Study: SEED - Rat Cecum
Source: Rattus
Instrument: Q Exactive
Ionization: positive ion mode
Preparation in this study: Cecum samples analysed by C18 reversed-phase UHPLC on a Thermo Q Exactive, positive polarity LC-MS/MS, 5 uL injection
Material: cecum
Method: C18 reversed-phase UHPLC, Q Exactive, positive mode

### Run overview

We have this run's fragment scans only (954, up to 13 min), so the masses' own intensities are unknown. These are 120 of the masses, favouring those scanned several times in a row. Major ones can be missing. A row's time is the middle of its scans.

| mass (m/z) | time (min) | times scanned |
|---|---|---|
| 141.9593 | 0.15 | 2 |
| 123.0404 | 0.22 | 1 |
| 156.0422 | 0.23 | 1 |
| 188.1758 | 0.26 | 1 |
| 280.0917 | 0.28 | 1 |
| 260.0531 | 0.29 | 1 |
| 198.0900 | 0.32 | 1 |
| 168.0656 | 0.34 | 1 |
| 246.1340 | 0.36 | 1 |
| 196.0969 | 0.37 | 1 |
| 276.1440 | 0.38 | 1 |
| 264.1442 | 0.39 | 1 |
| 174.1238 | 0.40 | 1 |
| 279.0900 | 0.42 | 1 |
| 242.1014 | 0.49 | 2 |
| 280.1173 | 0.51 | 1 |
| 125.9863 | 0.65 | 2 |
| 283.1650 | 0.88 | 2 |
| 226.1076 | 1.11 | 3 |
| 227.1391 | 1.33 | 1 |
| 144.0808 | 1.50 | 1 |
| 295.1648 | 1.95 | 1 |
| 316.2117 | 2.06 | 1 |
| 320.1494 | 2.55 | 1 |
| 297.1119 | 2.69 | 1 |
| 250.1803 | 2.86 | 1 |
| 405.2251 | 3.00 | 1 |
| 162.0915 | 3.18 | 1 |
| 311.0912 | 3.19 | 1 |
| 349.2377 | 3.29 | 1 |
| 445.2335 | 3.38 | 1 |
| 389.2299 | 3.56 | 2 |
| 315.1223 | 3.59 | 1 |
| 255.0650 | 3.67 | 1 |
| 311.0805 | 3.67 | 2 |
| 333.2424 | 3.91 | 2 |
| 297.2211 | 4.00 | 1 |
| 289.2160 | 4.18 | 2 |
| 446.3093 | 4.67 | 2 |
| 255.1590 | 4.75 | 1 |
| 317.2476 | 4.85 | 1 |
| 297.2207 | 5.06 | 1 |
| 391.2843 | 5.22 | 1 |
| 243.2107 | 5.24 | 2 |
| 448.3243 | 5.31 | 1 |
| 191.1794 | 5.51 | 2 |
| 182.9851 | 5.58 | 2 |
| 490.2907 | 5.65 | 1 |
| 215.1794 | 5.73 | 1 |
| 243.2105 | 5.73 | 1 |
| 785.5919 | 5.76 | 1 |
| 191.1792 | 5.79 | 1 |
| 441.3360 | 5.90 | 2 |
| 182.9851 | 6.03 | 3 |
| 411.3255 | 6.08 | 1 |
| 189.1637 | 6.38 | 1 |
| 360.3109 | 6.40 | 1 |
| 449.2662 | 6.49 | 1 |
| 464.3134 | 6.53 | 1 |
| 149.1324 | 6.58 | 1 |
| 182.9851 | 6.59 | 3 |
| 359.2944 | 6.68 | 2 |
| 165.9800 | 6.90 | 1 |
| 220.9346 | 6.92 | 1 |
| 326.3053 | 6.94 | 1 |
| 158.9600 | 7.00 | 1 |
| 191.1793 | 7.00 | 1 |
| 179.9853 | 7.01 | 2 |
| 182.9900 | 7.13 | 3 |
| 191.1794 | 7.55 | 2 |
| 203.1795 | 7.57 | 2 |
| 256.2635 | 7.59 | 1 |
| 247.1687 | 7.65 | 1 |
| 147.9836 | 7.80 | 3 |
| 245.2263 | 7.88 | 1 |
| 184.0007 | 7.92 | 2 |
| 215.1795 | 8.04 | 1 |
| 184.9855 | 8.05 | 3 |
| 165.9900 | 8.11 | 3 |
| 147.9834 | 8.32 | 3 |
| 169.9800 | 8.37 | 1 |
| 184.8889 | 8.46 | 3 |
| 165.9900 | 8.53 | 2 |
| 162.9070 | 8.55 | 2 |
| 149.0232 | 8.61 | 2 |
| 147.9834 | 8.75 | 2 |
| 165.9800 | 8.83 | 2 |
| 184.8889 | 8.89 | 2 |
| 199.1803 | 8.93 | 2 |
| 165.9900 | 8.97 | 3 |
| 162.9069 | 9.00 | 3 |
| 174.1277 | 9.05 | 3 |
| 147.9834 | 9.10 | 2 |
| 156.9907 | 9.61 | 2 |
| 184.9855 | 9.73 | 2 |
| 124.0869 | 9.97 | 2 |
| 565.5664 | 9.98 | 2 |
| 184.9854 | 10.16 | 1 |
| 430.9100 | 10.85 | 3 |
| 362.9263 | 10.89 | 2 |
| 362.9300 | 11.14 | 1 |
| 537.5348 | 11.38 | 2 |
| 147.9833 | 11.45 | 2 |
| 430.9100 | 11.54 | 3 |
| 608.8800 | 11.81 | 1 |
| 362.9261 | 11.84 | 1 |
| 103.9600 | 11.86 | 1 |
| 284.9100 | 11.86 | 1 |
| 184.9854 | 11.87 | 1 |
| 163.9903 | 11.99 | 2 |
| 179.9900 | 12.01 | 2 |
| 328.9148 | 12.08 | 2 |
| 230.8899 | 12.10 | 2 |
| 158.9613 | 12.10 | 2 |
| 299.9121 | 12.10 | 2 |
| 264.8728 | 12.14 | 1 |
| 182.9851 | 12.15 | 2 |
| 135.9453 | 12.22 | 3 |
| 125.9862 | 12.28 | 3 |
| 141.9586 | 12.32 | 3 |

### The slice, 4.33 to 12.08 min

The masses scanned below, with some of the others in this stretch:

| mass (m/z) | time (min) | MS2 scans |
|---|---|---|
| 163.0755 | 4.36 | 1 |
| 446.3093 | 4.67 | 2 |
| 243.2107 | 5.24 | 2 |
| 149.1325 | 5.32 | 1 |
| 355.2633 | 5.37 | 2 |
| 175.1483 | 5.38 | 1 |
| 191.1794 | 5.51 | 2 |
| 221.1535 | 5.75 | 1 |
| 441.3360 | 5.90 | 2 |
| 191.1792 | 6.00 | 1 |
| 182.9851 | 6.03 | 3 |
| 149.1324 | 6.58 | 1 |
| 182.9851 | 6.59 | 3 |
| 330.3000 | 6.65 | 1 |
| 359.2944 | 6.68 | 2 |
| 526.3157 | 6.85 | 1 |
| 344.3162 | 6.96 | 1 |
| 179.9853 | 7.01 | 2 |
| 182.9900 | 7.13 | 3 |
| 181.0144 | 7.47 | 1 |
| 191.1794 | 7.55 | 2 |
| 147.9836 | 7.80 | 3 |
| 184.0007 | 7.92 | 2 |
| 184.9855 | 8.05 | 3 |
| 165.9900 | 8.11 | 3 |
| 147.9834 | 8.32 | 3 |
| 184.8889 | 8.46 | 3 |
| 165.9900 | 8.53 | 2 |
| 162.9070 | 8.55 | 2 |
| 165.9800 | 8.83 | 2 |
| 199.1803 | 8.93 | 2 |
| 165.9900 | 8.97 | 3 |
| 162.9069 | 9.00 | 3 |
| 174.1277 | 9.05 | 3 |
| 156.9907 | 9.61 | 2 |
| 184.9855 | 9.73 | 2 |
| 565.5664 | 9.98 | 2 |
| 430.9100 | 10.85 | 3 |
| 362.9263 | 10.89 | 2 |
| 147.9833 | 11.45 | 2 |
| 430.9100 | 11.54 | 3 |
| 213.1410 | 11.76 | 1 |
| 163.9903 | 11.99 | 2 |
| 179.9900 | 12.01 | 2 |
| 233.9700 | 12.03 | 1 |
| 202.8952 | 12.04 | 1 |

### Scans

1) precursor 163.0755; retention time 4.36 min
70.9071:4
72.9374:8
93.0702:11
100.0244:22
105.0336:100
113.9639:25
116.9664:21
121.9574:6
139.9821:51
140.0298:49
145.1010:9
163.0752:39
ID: The ion is C10H11O2+.

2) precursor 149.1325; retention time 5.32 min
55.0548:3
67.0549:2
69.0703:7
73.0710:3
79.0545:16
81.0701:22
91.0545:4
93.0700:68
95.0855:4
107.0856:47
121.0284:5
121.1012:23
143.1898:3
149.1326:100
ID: The ion is C11H17+.
Peak formulas, by exact mass: 55.0548 C4H7+ (loss of C7H10); 69.0703 C5H9+ (loss of C6H8); 79.0545 C6H7+ (loss of C5H10); 81.0701 C6H9+ (loss of C5H8); 91.0545 C7H7+ (loss of C4H10); 93.0700 C7H9+ (loss of C4H8); 95.0855 C7H11+ (loss of C4H6); 107.0856 C8H11+ (loss of C3H6); 121.1012 C9H13+ (loss of C2H4); 149.1326 C11H17+ (precursor)

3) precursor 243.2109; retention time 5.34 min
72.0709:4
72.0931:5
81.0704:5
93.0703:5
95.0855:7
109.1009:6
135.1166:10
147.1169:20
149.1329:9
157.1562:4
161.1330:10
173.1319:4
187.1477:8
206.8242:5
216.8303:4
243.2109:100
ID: The ion is C18H27+.
Peak formulas, by exact mass: 81.0704 C6H9+ (loss of C12H18); 93.0703 C7H9+ (loss of C11H18); 95.0855 C7H11+ (loss of C11H16); 109.1009 C8H13+ (loss of C10H14); 135.1166 C10H15+ (loss of C8H12); 147.1169 C11H15+ (loss of C7H12); 149.1329 C11H17+ (loss of C7H10); 161.1330 C12H17+ (loss of C6H10); 173.1319 C13H17+ (loss of C5H10); 187.1477 C14H19+ (loss of C4H8); 243.2109 C18H27+ (precursor)
Candidates, with the chance of each: 0.17 CC12CC=CC1C1CCC3=CCCCC3C1CC2 as [M+H]+; 0.10 CC12CCC3C4CCC(O)CC4CCC3C1CCC2O as [M+H-2H2O]+; 0.08 CC12CCC3C4CCCC=C4CCC3C1CCC2O as [M+H-H2O]+; 0.65 other

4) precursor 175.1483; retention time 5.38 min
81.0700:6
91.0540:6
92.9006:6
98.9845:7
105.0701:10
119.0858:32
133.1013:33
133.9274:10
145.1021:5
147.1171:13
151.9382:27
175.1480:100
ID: The ion is C13H19+.
Peak formulas, by exact mass: 81.0700 C6H9+ (loss of C7H10); 91.0540 C7H7+ (loss of C6H12); 105.0701 C8H9+ (loss of C5H10); 119.0858 C9H11+ (loss of C4H8); 133.1013 C10H13+ (loss of C3H6); 145.1021 C11H13+ (loss of C2H6); 147.1171 C11H15+ (loss of C2H4); 175.1480 C13H19+ (precursor)

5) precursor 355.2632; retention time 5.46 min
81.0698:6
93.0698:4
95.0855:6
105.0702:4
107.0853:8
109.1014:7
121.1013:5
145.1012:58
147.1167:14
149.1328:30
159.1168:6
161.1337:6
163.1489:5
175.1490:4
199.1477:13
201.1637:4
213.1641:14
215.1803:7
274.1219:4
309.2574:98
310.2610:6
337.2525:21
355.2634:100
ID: The ion is C24H35O2+.
Peak formulas, by exact mass: 81.0698 C6H9+; 93.0698 C7H9+; 95.0855 C7H11+; 105.0702 C8H9+; 107.0853 C8H11+; 109.1014 C8H13+; 121.1013 C9H13+; 145.1012 C11H13+; 147.1167 C11H15+; 149.1328 C11H17+; 159.1168 C12H15+ (loss of C12H20O2); 163.1489 C12H19+ (loss of C12H16O2); 199.1477 C15H19+ (loss of C9H16O2); 201.1637 C15H21+ (loss of C9H14O2); 213.1641 C16H21+ (loss of C8H14O2); 215.1803 C16H23+ (loss of C8H12O2); 309.2574 C23H33+ (loss of CH2O2); 337.2525 C24H33O+ (loss of H2O); 355.2634 C24H35O2+ (precursor)

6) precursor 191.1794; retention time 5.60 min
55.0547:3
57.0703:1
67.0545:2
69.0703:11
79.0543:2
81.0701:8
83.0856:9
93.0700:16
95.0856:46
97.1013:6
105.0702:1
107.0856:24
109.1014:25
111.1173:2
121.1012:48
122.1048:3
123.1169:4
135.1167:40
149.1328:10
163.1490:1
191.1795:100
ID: The ion is C14H23+.
Peak formulas, by exact mass: 55.0547 C4H7+ (loss of C10H16); 69.0703 C5H9+ (loss of C9H14); 81.0701 C6H9+ (loss of C8H14); 83.0856 C6H11+ (loss of C8H12); 93.0700 C7H9+ (loss of C7H14); 95.0856 C7H11+ (loss of C7H12); 97.1013 C7H13+ (loss of C7H10); 107.0856 C8H11+ (loss of C6H12); 109.1014 C8H13+ (loss of C6H10); 121.1012 C9H13+ (loss of C5H10); 123.1169 C9H15+ (loss of C5H8); 135.1167 C10H15+ (loss of C4H8); 149.1328 C11H17+ (loss of C3H6); 191.1795 C14H23+ (precursor)

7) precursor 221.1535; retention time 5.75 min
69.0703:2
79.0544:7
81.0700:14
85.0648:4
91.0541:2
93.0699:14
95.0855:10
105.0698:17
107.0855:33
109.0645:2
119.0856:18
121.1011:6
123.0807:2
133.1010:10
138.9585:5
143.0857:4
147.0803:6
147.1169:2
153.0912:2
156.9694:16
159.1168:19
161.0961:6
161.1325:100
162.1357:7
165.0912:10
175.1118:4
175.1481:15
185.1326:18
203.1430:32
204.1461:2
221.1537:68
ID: C14H21O2+; most likely C14H20O2 as [M+H]+. No structure assigned.
Peak formulas, by exact mass: 79.0544 C6H7+ (loss of C8H14O2); 81.0700 C6H9+ (loss of C8H12O2); 85.0648 C5H9O+ (loss of C9H12O); 93.0699 C7H9+ (loss of C7H12O2); 95.0855 C7H11+ (loss of C7H10O2); 105.0698 C8H9+ (loss of C6H12O2); 107.0855 C8H11+ (loss of C6H10O2); 119.0856 C9H11+ (loss of C5H10O2); 121.1011 C9H13+ (loss of C5H8O2); 133.1010 C10H13+ (loss of C4H8O2); 147.0803 C10H11O+ (loss of C4H10O); 159.1168 C12H15+ (loss of C2H6O2); 161.0961 C11H13O+ (loss of C3H8O); 161.1325 C12H17+ (loss of C2H4O2); 165.0912 C10H13O2+ (loss of C4H8); 175.1118 C12H15O+ (loss of C2H6O); 175.1481 C13H19+ (loss of CH2O2); 185.1326 C14H17+ (loss of 2 H2O); 203.1430 C14H19O+ (loss of H2O); 221.1537 C14H21O2+ (precursor)

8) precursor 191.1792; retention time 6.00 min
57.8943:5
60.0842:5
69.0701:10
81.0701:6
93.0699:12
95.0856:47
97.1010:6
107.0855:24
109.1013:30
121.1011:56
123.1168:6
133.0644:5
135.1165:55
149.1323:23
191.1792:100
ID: The ion is C14H23+.
Peak formulas, by exact mass: 69.0701 C5H9+ (loss of C9H14); 81.0701 C6H9+ (loss of C8H14); 93.0699 C7H9+ (loss of C7H14); 95.0856 C7H11+ (loss of C7H12); 97.1010 C7H13+ (loss of C7H10); 107.0855 C8H11+ (loss of C6H12); 109.1013 C8H13+ (loss of C6H10); 121.1011 C9H13+ (loss of C5H10); 123.1168 C9H15+ (loss of C5H8); 135.1165 C10H15+ (loss of C4H8); 149.1323 C11H17+ (loss of C3H6); 191.1792 C14H23+ (precursor)

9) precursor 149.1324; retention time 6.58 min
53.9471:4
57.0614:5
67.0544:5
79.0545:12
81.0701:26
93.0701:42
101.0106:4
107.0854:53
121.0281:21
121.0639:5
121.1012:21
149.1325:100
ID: The ion is C11H17+.
Peak formulas, by exact mass: 67.0544 C5H7+ (loss of C6H10); 79.0545 C6H7+ (loss of C5H10); 81.0701 C6H9+ (loss of C5H8); 93.0701 C7H9+ (loss of C4H8); 107.0854 C8H11+ (loss of C3H6); 121.1012 C9H13+ (loss of C2H4); 149.1325 C11H17+ (precursor)

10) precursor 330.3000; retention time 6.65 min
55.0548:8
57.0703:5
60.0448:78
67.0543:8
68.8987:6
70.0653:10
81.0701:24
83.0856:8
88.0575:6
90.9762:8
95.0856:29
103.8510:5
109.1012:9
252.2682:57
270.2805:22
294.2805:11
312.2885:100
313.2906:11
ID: The ion is C19H40NO3+.
Peak formulas, by exact mass: 55.0548 C4H7+; 57.0703 C4H9+; 60.0448 C2H6NO+; 67.0543 C5H7+; 70.0653 C4H8N+; 81.0701 C6H9+; 83.0856 C6H11+; 95.0856 C7H11+; 109.1012 C8H13+; 252.2682 C17H34N+ (loss of C2H6O3)

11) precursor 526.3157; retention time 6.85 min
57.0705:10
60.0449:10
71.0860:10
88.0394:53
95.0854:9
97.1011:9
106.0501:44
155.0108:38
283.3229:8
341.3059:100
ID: Tentatively the lipid LPS 18:0 (C24H48NO9P, [M+H]+).
Peak formulas, by exact mass: 57.0705 C4H9+; 60.0449 C2H6NO+; 71.0860 C5H11+; 88.0394 C3H6NO2+; 95.0854 C7H11+; 97.1011 C7H13+; 106.0501 C3H8NO3+; 155.0108 C3H8O5P+; 341.3059 C21H41O3+ (loss of C3H8NO6P)

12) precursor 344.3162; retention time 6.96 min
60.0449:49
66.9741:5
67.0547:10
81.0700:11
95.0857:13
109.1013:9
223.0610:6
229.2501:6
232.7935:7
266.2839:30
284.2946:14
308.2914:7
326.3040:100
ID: The ion is C20H42NO3+.
Peak formulas, by exact mass: 60.0449 C2H6NO+; 67.0547 C5H7+; 81.0700 C6H9+; 95.0857 C7H11+; 109.1013 C8H13+; 266.2839 C18H36N+ (loss of C2H6O3); 284.2946 C18H38NO+ (loss of C2H4O2)

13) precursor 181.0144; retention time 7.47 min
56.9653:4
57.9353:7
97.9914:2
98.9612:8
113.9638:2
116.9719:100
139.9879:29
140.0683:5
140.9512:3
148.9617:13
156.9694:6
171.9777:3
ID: Reads as inorganic or metal-containing ion.

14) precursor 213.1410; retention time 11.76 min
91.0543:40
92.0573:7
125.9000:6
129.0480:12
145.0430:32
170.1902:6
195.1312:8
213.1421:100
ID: Reads as inorganic or metal-containing ion. A better scan would help confirm this.

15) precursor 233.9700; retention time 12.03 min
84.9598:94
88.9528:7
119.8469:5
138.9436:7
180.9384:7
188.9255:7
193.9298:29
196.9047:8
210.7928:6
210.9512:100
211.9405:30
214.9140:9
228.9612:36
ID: Reads as inorganic or metal-containing ion.

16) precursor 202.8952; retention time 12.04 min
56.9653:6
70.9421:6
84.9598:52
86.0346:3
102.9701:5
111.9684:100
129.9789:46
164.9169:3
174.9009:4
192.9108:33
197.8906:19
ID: Reads as inorganic or metal-containing ion.

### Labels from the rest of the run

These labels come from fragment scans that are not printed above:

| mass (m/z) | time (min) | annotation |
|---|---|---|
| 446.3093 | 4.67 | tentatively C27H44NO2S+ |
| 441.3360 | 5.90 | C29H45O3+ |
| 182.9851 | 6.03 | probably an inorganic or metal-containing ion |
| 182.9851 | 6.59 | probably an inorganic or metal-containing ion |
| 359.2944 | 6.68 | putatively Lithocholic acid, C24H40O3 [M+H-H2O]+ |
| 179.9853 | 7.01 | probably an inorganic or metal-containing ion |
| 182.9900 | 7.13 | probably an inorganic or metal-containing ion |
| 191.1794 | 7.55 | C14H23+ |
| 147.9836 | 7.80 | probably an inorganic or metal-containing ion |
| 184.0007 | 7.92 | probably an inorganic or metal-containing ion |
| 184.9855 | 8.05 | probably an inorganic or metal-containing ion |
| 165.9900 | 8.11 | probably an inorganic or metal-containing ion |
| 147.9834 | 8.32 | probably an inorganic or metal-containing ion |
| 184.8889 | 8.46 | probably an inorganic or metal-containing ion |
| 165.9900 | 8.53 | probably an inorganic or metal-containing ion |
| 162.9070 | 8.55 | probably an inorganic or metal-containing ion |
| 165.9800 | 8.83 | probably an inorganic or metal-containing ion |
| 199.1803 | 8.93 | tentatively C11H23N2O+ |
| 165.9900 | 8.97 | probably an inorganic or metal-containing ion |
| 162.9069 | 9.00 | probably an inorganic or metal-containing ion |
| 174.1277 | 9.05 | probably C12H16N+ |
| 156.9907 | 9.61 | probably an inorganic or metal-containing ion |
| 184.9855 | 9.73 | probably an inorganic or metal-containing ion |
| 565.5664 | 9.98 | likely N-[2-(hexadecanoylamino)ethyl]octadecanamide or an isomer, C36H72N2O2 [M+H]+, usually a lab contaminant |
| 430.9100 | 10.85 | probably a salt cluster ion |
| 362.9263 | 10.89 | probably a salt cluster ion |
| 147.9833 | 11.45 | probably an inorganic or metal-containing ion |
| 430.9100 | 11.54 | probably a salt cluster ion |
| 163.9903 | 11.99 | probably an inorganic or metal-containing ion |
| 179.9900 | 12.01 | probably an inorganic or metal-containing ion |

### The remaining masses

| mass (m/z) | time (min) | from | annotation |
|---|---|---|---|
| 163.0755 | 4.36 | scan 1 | probably C10H11O2+ |
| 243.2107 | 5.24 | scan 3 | C18H27+ |
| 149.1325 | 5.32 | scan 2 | C11H17+ |
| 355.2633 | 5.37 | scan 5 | C24H35O2+ |
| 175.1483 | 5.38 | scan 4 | C13H19+ |
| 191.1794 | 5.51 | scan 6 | C14H23+ |
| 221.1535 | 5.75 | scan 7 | probably C14H20O2 [M+H]+ |
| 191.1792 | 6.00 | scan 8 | C14H23+ |
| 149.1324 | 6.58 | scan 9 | C11H17+ |
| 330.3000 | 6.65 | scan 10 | C19H40NO3+ |
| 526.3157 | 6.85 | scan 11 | tentatively LPS 18:0, C24H48NO9P [M+H]+ |
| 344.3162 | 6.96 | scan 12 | C20H42NO3+ |
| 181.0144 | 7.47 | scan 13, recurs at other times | probably an inorganic or metal-containing ion (perhaps background, or a peak's tail) |
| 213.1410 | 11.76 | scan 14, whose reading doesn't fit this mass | unassigned |
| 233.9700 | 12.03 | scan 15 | probably an inorganic or metal-containing ion |
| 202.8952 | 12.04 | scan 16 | probably an inorganic or metal-containing ion |